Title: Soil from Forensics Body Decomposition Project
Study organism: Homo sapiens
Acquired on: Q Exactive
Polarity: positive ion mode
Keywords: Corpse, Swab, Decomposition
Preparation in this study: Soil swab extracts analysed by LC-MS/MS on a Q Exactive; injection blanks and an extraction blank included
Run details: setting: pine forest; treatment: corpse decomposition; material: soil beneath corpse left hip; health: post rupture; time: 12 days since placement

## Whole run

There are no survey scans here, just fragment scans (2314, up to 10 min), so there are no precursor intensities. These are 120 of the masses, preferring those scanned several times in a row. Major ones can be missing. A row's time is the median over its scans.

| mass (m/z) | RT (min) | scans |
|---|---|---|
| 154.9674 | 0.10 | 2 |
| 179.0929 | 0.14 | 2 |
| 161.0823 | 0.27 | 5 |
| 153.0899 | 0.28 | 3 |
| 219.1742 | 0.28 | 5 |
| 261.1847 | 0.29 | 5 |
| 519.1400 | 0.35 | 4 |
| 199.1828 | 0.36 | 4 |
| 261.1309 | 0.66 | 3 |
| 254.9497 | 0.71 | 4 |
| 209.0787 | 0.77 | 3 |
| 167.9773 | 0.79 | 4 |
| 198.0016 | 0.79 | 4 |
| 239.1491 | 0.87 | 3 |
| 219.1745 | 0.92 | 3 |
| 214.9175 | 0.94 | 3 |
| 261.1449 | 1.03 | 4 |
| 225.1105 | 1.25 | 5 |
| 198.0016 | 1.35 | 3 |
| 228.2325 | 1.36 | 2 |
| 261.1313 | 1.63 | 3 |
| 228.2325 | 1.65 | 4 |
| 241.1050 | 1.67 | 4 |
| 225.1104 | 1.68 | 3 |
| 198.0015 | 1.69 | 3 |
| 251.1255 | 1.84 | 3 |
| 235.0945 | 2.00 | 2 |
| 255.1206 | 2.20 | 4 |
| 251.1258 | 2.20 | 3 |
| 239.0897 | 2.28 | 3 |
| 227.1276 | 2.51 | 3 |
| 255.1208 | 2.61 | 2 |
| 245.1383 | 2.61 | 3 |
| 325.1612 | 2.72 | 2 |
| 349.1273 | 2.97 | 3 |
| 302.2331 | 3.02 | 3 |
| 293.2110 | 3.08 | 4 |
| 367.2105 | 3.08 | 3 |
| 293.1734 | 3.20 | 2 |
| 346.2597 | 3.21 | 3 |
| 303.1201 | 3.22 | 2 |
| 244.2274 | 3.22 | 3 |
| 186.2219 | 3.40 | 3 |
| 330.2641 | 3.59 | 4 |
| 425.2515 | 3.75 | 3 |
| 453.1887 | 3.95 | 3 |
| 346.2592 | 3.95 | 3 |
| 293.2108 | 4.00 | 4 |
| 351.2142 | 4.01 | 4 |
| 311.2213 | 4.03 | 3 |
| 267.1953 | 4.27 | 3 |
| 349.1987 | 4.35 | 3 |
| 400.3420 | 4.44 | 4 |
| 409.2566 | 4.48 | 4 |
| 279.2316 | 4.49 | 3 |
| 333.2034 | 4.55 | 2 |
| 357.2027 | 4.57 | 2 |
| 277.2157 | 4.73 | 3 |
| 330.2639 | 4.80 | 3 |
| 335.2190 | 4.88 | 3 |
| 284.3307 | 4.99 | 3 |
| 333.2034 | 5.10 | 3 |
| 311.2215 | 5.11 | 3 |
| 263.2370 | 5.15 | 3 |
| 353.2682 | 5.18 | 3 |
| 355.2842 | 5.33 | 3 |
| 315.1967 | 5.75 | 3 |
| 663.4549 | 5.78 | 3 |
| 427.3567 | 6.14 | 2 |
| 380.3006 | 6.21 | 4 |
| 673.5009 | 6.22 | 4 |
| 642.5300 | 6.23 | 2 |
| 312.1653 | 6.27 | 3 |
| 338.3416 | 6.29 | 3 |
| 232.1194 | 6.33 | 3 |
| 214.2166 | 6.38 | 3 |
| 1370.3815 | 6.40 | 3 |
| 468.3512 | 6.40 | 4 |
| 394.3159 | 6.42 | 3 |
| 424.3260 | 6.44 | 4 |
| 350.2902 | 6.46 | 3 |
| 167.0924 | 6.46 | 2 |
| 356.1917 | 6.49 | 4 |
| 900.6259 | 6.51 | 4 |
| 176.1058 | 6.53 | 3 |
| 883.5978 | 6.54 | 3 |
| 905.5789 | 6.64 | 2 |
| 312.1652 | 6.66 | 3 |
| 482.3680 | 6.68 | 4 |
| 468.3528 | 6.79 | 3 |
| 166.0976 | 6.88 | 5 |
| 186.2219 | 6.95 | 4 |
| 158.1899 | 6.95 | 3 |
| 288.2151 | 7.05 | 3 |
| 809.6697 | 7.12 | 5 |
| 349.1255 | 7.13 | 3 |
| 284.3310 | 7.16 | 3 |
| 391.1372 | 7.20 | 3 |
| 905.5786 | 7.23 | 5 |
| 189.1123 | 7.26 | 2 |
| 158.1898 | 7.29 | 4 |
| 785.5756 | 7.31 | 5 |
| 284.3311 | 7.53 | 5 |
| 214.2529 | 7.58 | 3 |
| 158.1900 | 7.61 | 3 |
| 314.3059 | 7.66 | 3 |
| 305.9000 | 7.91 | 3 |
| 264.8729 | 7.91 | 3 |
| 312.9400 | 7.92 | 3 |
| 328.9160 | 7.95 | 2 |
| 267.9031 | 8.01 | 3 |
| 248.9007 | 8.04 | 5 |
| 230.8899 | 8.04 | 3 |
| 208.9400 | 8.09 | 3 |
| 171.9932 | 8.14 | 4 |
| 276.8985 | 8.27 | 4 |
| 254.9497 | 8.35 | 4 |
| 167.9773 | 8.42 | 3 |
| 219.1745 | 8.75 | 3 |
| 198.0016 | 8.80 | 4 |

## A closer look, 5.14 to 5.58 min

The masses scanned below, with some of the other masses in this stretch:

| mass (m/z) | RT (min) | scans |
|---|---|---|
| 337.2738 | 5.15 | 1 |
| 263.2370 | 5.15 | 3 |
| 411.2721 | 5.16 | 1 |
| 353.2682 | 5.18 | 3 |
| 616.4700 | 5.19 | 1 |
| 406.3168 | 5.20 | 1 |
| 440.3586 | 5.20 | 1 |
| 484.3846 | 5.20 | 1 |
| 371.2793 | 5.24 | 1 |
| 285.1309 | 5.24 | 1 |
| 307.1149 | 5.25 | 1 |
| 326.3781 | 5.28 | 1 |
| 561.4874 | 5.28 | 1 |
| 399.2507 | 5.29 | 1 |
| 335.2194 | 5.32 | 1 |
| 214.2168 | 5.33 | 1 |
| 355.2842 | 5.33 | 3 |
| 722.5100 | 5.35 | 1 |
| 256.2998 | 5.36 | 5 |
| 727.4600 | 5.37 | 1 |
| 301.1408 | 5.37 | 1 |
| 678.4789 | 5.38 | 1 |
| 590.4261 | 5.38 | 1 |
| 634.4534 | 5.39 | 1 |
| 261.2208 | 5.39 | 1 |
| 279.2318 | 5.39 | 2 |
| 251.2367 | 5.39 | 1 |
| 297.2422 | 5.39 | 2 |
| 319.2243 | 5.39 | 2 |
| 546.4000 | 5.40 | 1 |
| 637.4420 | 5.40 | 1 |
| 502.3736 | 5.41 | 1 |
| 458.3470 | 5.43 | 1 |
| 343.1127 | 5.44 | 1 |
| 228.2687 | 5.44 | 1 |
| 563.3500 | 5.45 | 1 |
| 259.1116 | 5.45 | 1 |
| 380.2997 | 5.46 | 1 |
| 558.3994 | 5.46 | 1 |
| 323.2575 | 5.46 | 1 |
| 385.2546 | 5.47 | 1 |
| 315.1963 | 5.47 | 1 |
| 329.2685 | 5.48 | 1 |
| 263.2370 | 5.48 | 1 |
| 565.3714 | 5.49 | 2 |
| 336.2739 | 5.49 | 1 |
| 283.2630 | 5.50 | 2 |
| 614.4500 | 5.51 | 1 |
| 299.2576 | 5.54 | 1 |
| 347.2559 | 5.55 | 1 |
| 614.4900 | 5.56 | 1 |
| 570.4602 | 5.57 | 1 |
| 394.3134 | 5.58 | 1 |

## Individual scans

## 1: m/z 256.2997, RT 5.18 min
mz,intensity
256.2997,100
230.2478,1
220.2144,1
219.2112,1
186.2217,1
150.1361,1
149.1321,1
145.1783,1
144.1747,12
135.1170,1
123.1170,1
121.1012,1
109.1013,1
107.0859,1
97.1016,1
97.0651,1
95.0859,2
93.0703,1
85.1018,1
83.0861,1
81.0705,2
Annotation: Composition C17H38N+; not identified further. Class: Organonitrogen compounds.
Peak assignments: 83.0861 = C6H11+; 85.1018 = C6H13+; 97.1016 = C7H13+; 144.1747 = C9H22N+; 186.2217 = C12H28N+; 256.2997 = C17H38N+ (precursor)

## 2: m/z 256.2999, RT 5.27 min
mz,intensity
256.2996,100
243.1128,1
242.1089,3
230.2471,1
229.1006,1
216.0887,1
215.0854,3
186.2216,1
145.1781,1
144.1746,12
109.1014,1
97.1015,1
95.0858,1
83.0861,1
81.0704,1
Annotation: Composition C17H38N+; not identified further. Class: Organonitrogen compounds.
Peak assignments: 83.0861 = C6H11+; 97.1015 = C7H13+; 144.1746 = C9H22N+; 186.2216 = C12H28N+; 256.2996 = C17H38N+ (precursor)

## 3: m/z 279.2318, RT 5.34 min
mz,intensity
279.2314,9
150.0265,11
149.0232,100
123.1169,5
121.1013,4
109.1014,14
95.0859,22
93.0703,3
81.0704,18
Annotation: Composition C18H31O2+; not identified further. Much of the strong signal is not assigned to this ion.

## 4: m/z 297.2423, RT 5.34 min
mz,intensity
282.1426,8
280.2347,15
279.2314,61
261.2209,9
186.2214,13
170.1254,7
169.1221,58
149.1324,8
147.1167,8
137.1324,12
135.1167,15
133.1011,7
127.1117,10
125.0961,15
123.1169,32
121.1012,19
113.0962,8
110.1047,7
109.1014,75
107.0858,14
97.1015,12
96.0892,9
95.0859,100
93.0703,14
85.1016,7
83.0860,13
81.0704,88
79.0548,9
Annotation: Composition C18H33O3+; not identified further.
Peak assignments: 79.0548 = C6H7+; 81.0704 = C6H9+; 83.0860 = C6H11+; 85.1016 = C6H13+; 93.0703 = C7H9+; 95.0859 = C7H11+; 97.1015 = C7H13+; 107.0858 = C8H11+; 109.1014 = C8H13+; 113.0962 = C7H13O+; 123.1169 = C9H15+; 125.0961 = C8H13O+; 127.1117 = C8H15O+; 133.1011 = C10H13+; 135.1167 = C10H15+; 137.1324 = C10H17+; 147.1167 = C11H15+; 149.1324 = C11H17+; 169.1221 = C10H17O2+; 261.2209 = C18H29O+; 279.2314 = C18H31O2+

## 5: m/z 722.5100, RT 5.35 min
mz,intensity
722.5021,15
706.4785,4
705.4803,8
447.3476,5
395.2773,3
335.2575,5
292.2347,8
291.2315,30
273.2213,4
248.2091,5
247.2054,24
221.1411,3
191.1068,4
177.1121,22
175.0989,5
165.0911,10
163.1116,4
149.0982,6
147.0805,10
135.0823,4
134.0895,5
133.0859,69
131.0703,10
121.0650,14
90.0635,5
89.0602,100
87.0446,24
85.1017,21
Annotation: Tentatively CCCCCCCCCc1ccc(OCCOCCOCCOCCOCCOCCOCCOCCOCCOCCOCCO)cc1 or a related isomer (C37H68O12, [M+NH4]+). Class: Phenol ethers.
Chance of each structure for C37H68O12 [M+NH4]+: CCCCCCCCCc1ccc(OCCOCCOCCOCCOCCOCCOCCOCCOCCOCCOCCO)cc1 34%; CCCCCCC(C)(C)c1ccc(OCCOCCOCCOCCOCCOCCOCCOCCOCCOCCOCCO)cc1 9%; CCC(C)CCC(CC)c1ccc(OCCOCCOCCOCCOCCOCCOCCOCCOCCOCCOCCO)cc1 4%; not listed 53%
Peak assignments: 85.1017 = C6H13+; 87.0446 = C4H7O2+; 89.0602 = C4H9O2+; 121.0650 = C8H9O+; 131.0703 = C6H11O3+; 133.0859 = C6H13O3+; 147.0805 = C10H11O+; 165.0911 = C10H13O2+; 177.1121 = C8H17O4+; 191.1068 = C12H15O2+; 247.2054 = C17H27O+; 291.2315 = C19H31O2+; 335.2575 = C21H35O3+; 705.4803 = C37H69O12+; 706.4785 = C36H68NO12+; 722.5021 = C37H72NO12+ (precursor)

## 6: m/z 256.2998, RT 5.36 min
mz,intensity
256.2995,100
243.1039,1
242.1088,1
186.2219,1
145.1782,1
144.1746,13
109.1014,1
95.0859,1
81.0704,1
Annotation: Composition C17H38N+; not identified further. Class: Organonitrogen compounds.
Peak assignments: 144.1746 = C9H22N+; 186.2219 = C12H28N+; 256.2995 = C17H38N+ (precursor)

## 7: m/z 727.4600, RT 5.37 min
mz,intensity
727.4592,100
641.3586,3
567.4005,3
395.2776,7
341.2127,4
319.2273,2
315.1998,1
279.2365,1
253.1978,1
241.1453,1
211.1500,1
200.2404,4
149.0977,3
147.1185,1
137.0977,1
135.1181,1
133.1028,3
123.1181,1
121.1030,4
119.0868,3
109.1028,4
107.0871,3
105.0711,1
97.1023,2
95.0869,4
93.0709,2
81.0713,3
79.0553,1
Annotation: Elutes with scan 5, and the two masses fit one molecule, C37H68O12, as [M+NH4]+ there and [M+Na]+ here. The ion is then C37H68NaO12+.

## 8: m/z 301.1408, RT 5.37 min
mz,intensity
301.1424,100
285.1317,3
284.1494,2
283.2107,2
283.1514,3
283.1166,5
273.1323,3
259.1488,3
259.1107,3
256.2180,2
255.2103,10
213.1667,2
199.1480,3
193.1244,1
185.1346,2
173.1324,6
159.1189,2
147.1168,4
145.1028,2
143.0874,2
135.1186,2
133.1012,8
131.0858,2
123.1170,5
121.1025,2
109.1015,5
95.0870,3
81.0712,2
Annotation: Tentative composition C16H22NaO4+. A better scan would help confirm this.

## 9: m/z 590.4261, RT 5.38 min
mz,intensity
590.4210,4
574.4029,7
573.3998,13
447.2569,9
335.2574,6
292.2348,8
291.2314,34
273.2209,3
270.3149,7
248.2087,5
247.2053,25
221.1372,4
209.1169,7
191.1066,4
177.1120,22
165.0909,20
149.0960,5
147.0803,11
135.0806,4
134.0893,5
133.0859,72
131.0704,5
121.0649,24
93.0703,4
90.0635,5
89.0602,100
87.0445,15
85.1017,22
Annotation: Tentatively CCCCCCCCCc1ccc(OCCOCCOCCOCCOCCOCCOCCOCCO)cc1 or a related isomer (C31H56O9, [M+NH4]+). Class: Phenol ethers.
Chance of each structure for C31H56O9 [M+NH4]+: CCCCCCCCCc1ccc(OCCOCCOCCOCCOCCOCCOCCOCCO)cc1 30%; CCCCCCC(C)(C)c1ccc(OCCOCCOCCOCCOCCOCCOCCOCCO)cc1 20%; not listed 50%
Peak assignments: 85.1017 = C6H13+; 87.0445 = C4H7O2+; 121.0649 = C8H9O+; 131.0704 = C6H11O3+; 147.0803 = C10H11O+; 149.0960 = C10H13O+; 165.0909 = C10H13O2+; 209.1169 = C12H17O3+; 247.2053 = C17H27O+; 270.3149 = C18H40N+; 291.2314 = C19H31O2+; 447.2569 = C22H39O9+; 573.3998 = C31H57O9+; 590.4210 = C31H60NO9+ (precursor)

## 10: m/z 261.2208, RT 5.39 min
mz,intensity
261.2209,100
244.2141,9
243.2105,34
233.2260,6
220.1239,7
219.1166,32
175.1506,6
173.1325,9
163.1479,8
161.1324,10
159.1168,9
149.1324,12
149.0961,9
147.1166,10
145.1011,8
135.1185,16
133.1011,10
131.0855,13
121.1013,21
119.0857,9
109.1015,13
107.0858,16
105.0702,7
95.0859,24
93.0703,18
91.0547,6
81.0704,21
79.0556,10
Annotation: A weak lead: FA 18:3, C18H30O2, [M+H-H2O]+.
Peak assignments: 81.0704 = C6H9+; 91.0547 = C7H7+; 93.0703 = C7H9+; 95.0859 = C7H11+; 105.0702 = C8H9+; 107.0858 = C8H11+; 109.1015 = C8H13+; 119.0857 = C9H11+; 131.0855 = C10H11+; 133.1011 = C10H13+; 145.1011 = C11H13+; 147.1166 = C11H15+; 149.0961 = C10H13O+; 149.1324 = C11H17+; 159.1168 = C12H15+; 161.1324 = C12H17+; 163.1479 = C12H19+; 173.1325 = C13H17+; 233.2260 = C17H29+; 243.2105 = C18H27+; 261.2209 = C18H29O+ (precursor)

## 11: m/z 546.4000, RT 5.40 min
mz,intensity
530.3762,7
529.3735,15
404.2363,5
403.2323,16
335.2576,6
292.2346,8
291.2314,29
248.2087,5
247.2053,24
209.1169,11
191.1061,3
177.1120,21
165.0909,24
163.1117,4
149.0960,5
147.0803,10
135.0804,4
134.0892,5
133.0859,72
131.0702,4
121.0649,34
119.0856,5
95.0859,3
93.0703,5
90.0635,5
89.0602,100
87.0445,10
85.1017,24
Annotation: Tentatively CCCCCCCCCc1ccc(OCCOCCOCCOCCOCCOCCOCCO)cc1 or a related isomer (C29H52O8, [M+NH4]+). Class: Benzene and substituted derivatives.
Chance of each structure for C29H52O8 [M+NH4]+: CCCCCCCCCc1ccc(OCCOCCOCCOCCOCCOCCOCCO)cc1 22%; CCCCCCC(C)(C)c1ccc(OCCOCCOCCOCCOCCOCCOCCO)cc1 18%; not listed 60%
Peak assignments: 85.1017 = C6H13+; 87.0445 = C4H7O2+; 93.0703 = C7H9+; 119.0856 = C9H11+; 121.0649 = C8H9O+; 131.0702 = C6H11O3+; 135.0804 = C9H11O+; 147.0803 = C10H11O+; 149.0960 = C10H13O+; 163.1117 = C11H15O+; 165.0909 = C10H13O2+; 209.1169 = C12H17O3+; 247.2053 = C17H27O+; 291.2314 = C19H31O2+; 403.2323 = C20H35O8+; 529.3735 = C29H53O8+

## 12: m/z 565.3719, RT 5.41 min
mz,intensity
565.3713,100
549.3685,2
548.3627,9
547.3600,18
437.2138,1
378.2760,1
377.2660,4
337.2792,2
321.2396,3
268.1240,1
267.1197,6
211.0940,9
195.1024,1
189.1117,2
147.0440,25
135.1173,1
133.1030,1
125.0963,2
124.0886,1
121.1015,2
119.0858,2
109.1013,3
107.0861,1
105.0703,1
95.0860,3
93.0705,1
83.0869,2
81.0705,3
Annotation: Tentative composition C30H54NaO8+.
Peak assignments: 81.0705 = C6H9+; 93.0705 = C7H9+; 95.0860 = C7H11+; 105.0703 = C8H9+; 107.0861 = C8H11+; 109.1013 = C8H13+; 119.0858 = C9H11+; 125.0963 = C8H13O+; 135.1173 = C10H15+; 147.0440 = C9H7O2+; 189.1117 = C9H17O4+; 195.1024 = C11H15O3+; 211.0940 = C9H16NaO4+; 267.1197 = C12H20NaO5+; 321.2396 = C18H34NaO3+; 377.2660 = C21H38NaO4+; 437.2138 = C21H34NaO8+; 547.3600 = C30H52NaO7+; 565.3713 = C30H54NaO8+ (precursor)

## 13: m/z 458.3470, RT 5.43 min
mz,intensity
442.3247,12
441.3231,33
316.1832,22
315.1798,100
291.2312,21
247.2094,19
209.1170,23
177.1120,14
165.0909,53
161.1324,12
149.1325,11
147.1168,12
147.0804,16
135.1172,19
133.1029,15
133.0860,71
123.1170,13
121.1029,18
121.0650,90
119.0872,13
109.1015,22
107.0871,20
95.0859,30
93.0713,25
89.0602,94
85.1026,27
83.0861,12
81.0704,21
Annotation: Likely formula C25H44O6 ([M+NH4]+, ion C25H48NO6+).
Chance of each structure for C25H44O6 [M+NH4]+: CCCCCCC(C)(C)c1ccc(OCCOCCOCCOCCOCCO)cc1 28%; CCCCCCCCCc1ccc(OCCOCCOCCOCCOCCO)cc1 14%; not listed 58%
Peak assignments: 81.0704 = C6H9+; 83.0861 = C6H11+; 95.0859 = C7H11+; 109.1015 = C8H13+; 121.0650 = C8H9O+; 123.1170 = C9H15+; 135.1172 = C10H15+; 147.0804 = C10H11O+; 147.1168 = C11H15+; 149.1325 = C11H17+; 161.1324 = C12H17+; 165.0909 = C10H13O2+; 209.1170 = C12H17O3+; 315.1798 = C16H27O6+; 441.3231 = C25H45O6+

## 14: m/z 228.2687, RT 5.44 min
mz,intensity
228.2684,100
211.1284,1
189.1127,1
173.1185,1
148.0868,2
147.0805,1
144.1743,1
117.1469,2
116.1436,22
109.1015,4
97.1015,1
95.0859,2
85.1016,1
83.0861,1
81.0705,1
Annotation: Composition C15H34N+; not identified further. Class: Organonitrogen compounds.
Peak assignments: 83.0861 = C6H11+; 85.1016 = C6H13+; 116.1436 = C7H18N+; 228.2684 = C15H34N+ (precursor)

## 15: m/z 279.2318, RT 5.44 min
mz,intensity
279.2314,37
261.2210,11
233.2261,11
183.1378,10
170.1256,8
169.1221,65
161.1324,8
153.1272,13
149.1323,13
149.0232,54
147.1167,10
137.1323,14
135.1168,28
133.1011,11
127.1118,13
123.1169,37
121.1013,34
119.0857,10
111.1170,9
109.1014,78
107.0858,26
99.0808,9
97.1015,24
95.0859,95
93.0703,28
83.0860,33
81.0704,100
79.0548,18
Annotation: Comes out with scan 10, and the two masses fit one molecule, C18H30O2, as [M+H-H2O]+ there and [M+H]+ here. The ion is then C18H31O2+.
Peak assignments: 79.0548 = C6H7+; 81.0704 = C6H9+; 83.0860 = C6H11+; 93.0703 = C7H9+; 95.0859 = C7H11+; 97.1015 = C7H13+; 99.0808 = C6H11O+; 107.0858 = C8H11+; 109.1014 = C8H13+; 111.1170 = C8H15+; 119.0857 = C9H11+; 123.1169 = C9H15+; 127.1118 = C8H15O+; 133.1011 = C10H13+; 135.1168 = C10H15+; 137.1323 = C10H17+; 147.1167 = C11H15+; 149.1323 = C11H17+; 153.1272 = C10H17O+; 161.1324 = C12H17+; 169.1221 = C10H17O2+; 183.1378 = C11H19O2+; 233.2261 = C17H29+; 261.2210 = C18H29O+; 279.2314 = C18H31O2+ (precursor)

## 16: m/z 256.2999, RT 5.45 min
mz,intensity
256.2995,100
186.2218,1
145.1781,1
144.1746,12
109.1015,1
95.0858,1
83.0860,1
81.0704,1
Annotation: Composition C17H38N+; not identified further. Class: Organonitrogen compounds.
Peak assignments: 83.0860 = C6H11+; 144.1746 = C9H22N+; 186.2218 = C12H28N+; 256.2995 = C17H38N+ (precursor)

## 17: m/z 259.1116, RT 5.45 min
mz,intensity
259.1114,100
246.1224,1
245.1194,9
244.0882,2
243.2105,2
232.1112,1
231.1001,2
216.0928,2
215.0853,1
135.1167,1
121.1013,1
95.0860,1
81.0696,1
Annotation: By mass alone: 135.1167 C10H15+, 95.0860 C7H11+, 81.0696 C6H9+. No confident formula. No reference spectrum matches.

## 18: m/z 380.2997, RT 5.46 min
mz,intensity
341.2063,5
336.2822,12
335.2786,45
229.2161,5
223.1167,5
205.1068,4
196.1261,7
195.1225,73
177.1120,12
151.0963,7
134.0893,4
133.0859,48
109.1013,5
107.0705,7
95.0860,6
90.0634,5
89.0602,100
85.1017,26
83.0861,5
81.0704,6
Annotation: Likely formula C19H38O6 ([M+NH4]+, ion C19H42NO6+). Class: Carboxylic acids and derivatives.
Chance of each structure for C19H38O6 [M+NH4]+: CCCCCCCCCCOCCOCCOCCOCCOC=O (in silico) 18%; not listed 82%
Peak assignments: 81.0704 = C6H9+; 83.0861 = C6H11+; 85.1017 = C6H13+; 89.0602 = C4H9O2+; 95.0860 = C7H11+; 107.0705 = C4H11O3+; 109.1013 = C8H13+; 133.0859 = C6H13O3+; 151.0963 = C6H15O4+; 177.1120 = C8H17O4+; 195.1225 = C8H19O5+; 223.1167 = C9H19O6+; 229.2161 = C14H29O2+; 335.2786 = C18H39O5+

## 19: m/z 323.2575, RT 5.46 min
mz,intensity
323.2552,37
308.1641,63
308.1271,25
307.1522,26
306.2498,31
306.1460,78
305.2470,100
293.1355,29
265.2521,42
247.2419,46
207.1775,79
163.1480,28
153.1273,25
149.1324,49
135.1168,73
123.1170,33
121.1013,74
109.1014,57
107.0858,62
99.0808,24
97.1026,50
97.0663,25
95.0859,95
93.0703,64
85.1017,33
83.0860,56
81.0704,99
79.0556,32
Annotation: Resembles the [M+H-H2O]+ spectrum of FA 18:1;O2 (m/z 297.2424); the precursor differs by +C2H2. Ion formula C20H35O3+. Treat the relationship as a lead only.
Peak assignments: 81.0704 = C6H9+; 83.0860 = C6H11+; 85.1017 = C6H13+; 93.0703 = C7H9+; 95.0859 = C7H11+; 99.0808 = C6H11O+; 107.0858 = C8H11+; 109.1014 = C8H13+; 123.1170 = C9H15+; 135.1168 = C10H15+; 149.1324 = C11H17+; 153.1273 = C10H17O+; 163.1480 = C12H19+; 305.2470 = C20H33O2+; 323.2552 = C20H35O3+ (precursor)

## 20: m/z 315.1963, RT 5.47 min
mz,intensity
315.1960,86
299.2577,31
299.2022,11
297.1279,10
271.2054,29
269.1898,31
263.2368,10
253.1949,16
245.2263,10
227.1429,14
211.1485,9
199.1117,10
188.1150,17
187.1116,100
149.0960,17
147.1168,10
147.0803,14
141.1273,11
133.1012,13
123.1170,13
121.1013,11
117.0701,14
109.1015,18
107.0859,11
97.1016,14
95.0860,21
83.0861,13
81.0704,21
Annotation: Likely CC(C)c1ccc2c(c1)C(=O)CC1C(C)(C(=O)O)CCCC21C or a close isomer (C20H26O3, [M+H]+). Class: Prenol lipids.
Chance of each structure for C20H26O3 [M+H]+: CC(C)c1ccc2c(c1)C(=O)CC1C(C)(C(=O)O)CCCC21C 25%; 12-Oxograndiflorenic acid, C=C1CC23CCC4C(C)(C(=O)O)CCCC4(C)C2=CC(=O)C1C3 4%; CC(C)c1ccc2c(c1)C(=O)CC1C(C)(OC=O)CCCC21C 4%; CC(C)c1ccc2c(c1)C(=O)CC1(C)C(C(=O)O)CCCC21C 3%; not listed 64%
Peak assignments: 81.0704 = C6H9+; 83.0861 = C6H11+; 95.0860 = C7H11+; 97.1016 = C7H13+; 107.0859 = C8H11+; 109.1015 = C8H13+; 117.0701 = C9H9+; 123.1170 = C9H15+; 133.1012 = C10H13+; 141.1273 = C9H17O+; 147.0803 = C10H11O+; 147.1168 = C11H15+; 149.0960 = C10H13O+; 187.1116 = C13H15O+; 199.1117 = C14H15O+; 211.1485 = C16H19+; 227.1429 = C16H19O+; 253.1949 = C19H25+; 269.1898 = C19H25O+; 271.2054 = C19H27O+; 315.1960 = C20H27O3+ (precursor)

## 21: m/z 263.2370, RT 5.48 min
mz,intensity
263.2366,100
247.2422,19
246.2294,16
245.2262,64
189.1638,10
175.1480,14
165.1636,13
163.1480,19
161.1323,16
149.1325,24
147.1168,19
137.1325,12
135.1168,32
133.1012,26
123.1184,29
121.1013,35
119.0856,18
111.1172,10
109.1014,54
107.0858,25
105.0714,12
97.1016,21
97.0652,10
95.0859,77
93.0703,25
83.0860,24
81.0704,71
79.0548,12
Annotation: Composition C18H31O+; not identified further. Class: Fatty Acyls.
Peak assignments: 79.0548 = C6H7+; 81.0704 = C6H9+; 83.0860 = C6H11+; 93.0703 = C7H9+; 95.0859 = C7H11+; 97.0652 = C6H9O+; 97.1016 = C7H13+; 107.0858 = C8H11+; 109.1014 = C8H13+; 111.1172 = C8H15+; 119.0856 = C9H11+; 133.1012 = C10H13+; 135.1168 = C10H15+; 137.1325 = C10H17+; 147.1168 = C11H15+; 149.1325 = C11H17+; 161.1323 = C12H17+; 163.1480 = C12H19+; 165.1636 = C12H21+; 175.1480 = C13H19+; 189.1638 = C14H21+; 245.2262 = C18H29+; 263.2366 = C18H31O+ (precursor)

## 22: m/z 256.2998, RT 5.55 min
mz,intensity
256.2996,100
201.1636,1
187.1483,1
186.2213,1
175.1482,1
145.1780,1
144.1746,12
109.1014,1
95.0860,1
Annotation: Composition C17H38N+; not identified further.
Peak assignments: 144.1746 = C9H22N+; 186.2213 = C12H28N+; 256.2996 = C17H38N+ (precursor)

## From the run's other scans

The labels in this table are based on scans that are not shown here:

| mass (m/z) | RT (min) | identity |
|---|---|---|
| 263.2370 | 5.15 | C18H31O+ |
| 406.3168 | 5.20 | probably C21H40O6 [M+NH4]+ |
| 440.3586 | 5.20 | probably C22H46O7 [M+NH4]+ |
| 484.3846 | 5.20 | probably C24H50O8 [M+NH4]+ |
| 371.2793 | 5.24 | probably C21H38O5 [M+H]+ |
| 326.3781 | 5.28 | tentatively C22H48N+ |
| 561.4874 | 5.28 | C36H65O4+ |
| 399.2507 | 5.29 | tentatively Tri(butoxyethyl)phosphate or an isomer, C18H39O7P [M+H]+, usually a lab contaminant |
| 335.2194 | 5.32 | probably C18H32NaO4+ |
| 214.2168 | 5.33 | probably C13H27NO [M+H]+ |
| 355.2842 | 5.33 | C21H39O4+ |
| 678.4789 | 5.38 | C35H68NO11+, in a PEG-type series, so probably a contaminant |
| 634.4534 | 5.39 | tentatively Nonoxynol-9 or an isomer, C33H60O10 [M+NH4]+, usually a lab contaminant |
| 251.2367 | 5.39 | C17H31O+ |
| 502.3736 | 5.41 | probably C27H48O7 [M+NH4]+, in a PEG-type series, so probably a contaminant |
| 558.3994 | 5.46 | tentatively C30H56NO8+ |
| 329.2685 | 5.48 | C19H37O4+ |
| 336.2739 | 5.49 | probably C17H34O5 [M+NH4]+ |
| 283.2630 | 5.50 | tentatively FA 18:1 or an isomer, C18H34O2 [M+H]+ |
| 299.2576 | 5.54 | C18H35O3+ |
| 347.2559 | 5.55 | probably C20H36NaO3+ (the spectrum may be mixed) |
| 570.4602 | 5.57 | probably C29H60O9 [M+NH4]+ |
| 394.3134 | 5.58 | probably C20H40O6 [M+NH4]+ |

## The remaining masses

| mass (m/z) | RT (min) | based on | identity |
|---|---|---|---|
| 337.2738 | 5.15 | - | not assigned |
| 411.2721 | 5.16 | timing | probably [M+Na]+ of the molecule that gives 406.3168 (C21H40O6) |
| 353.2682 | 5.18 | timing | probably [M+H-H2O]+ of the molecule that gives 371.2793 (C21H38O5) |
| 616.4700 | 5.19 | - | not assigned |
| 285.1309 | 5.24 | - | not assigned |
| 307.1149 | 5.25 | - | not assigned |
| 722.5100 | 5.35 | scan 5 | tentatively CCCCCCCCCc1ccc(OCCOCCOCCOCCOCCOCCOCCOCCOCCOCCOCCO)cc1 or an isomer, C37H68O12 [M+NH4]+, usually a lab contaminant |
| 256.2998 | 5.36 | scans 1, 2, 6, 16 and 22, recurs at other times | C17H38N+ (perhaps background, or a peak's tail) |
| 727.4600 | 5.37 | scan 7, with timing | probably [M+Na]+ of the molecule that gives 722.5100 (C37H68O12), usually a lab contaminant |
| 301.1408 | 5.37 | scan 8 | tentatively C16H22NaO4+ |
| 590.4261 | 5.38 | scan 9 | tentatively CCCCCCCCCc1ccc(OCCOCCOCCOCCOCCOCCOCCOCCO)cc1 or an isomer, C31H56O9 [M+NH4]+, usually a lab contaminant |
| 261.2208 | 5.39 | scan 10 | tentatively FA 18:3, C18H30O2 [M+H-H2O]+ |
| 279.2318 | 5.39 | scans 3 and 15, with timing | probably [M+H]+ of the molecule that gives 261.2208 (tentatively FA 18:3) |
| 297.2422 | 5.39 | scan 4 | C18H33O3+ |
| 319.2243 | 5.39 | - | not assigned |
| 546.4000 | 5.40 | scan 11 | tentatively CCCCCCCCCc1ccc(OCCOCCOCCOCCOCCOCCOCCO)cc1 or an isomer, C29H52O8 [M+NH4]+, usually a lab contaminant |
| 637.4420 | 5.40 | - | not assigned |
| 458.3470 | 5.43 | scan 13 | probably C25H44O6 [M+NH4]+, in a PEG-type series, so probably a contaminant |
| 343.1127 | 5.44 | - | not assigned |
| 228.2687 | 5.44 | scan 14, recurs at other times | C15H34N+ (perhaps background, or a peak's tail) |
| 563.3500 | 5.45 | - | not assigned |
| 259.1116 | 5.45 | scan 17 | not assigned |
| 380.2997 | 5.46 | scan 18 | probably C19H38O6 [M+NH4]+ |
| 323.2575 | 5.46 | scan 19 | C20H35O3+ |
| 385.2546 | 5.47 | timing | probably [M+Na]+ of the molecule that gives 380.2997 (C19H38O6) |
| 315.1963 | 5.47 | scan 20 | likely CC(C)c1ccc2c(c1)C(=O)CC1C(C)(C(=O)O)CCCC21C or an isomer, C20H26O3 [M+H]+ |
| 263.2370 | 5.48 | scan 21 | C18H31O+ |
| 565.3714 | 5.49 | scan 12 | tentatively C30H54NaO8+ |
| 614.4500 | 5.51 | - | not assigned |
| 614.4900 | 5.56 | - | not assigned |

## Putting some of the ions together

- At 5.20 min, 2 masses probably come from one molecule, C21H40O6: 406.3168 [M+NH4]+ and 411.2721 [M+Na]+.
- At 5.24 min, 2 masses probably come from one molecule, C21H38O5: 371.2793 [M+H]+ and 353.2682 [M+H-H2O]+.
- At 5.35 min, 2 masses probably come from one molecule, tentatively CCCCCCCCCc1ccc(OCCOCCOCCOCCOCCOCCOCCOCCOCCOCCOCCO)cc1 or an isomer (C37H68O12), usually a lab contaminant: 722.5100 [M+NH4]+ and 727.4600 [M+Na]+.
- At 5.39 min, 2 masses probably come from one molecule, tentatively FA 18:3 (C18H30O2): 261.2208 [M+H-H2O]+ and 279.2318 [M+H]+.
- At 5.46 min, 2 masses probably come from one molecule, C19H38O6: 380.2997 [M+NH4]+ and 385.2546 [M+Na]+.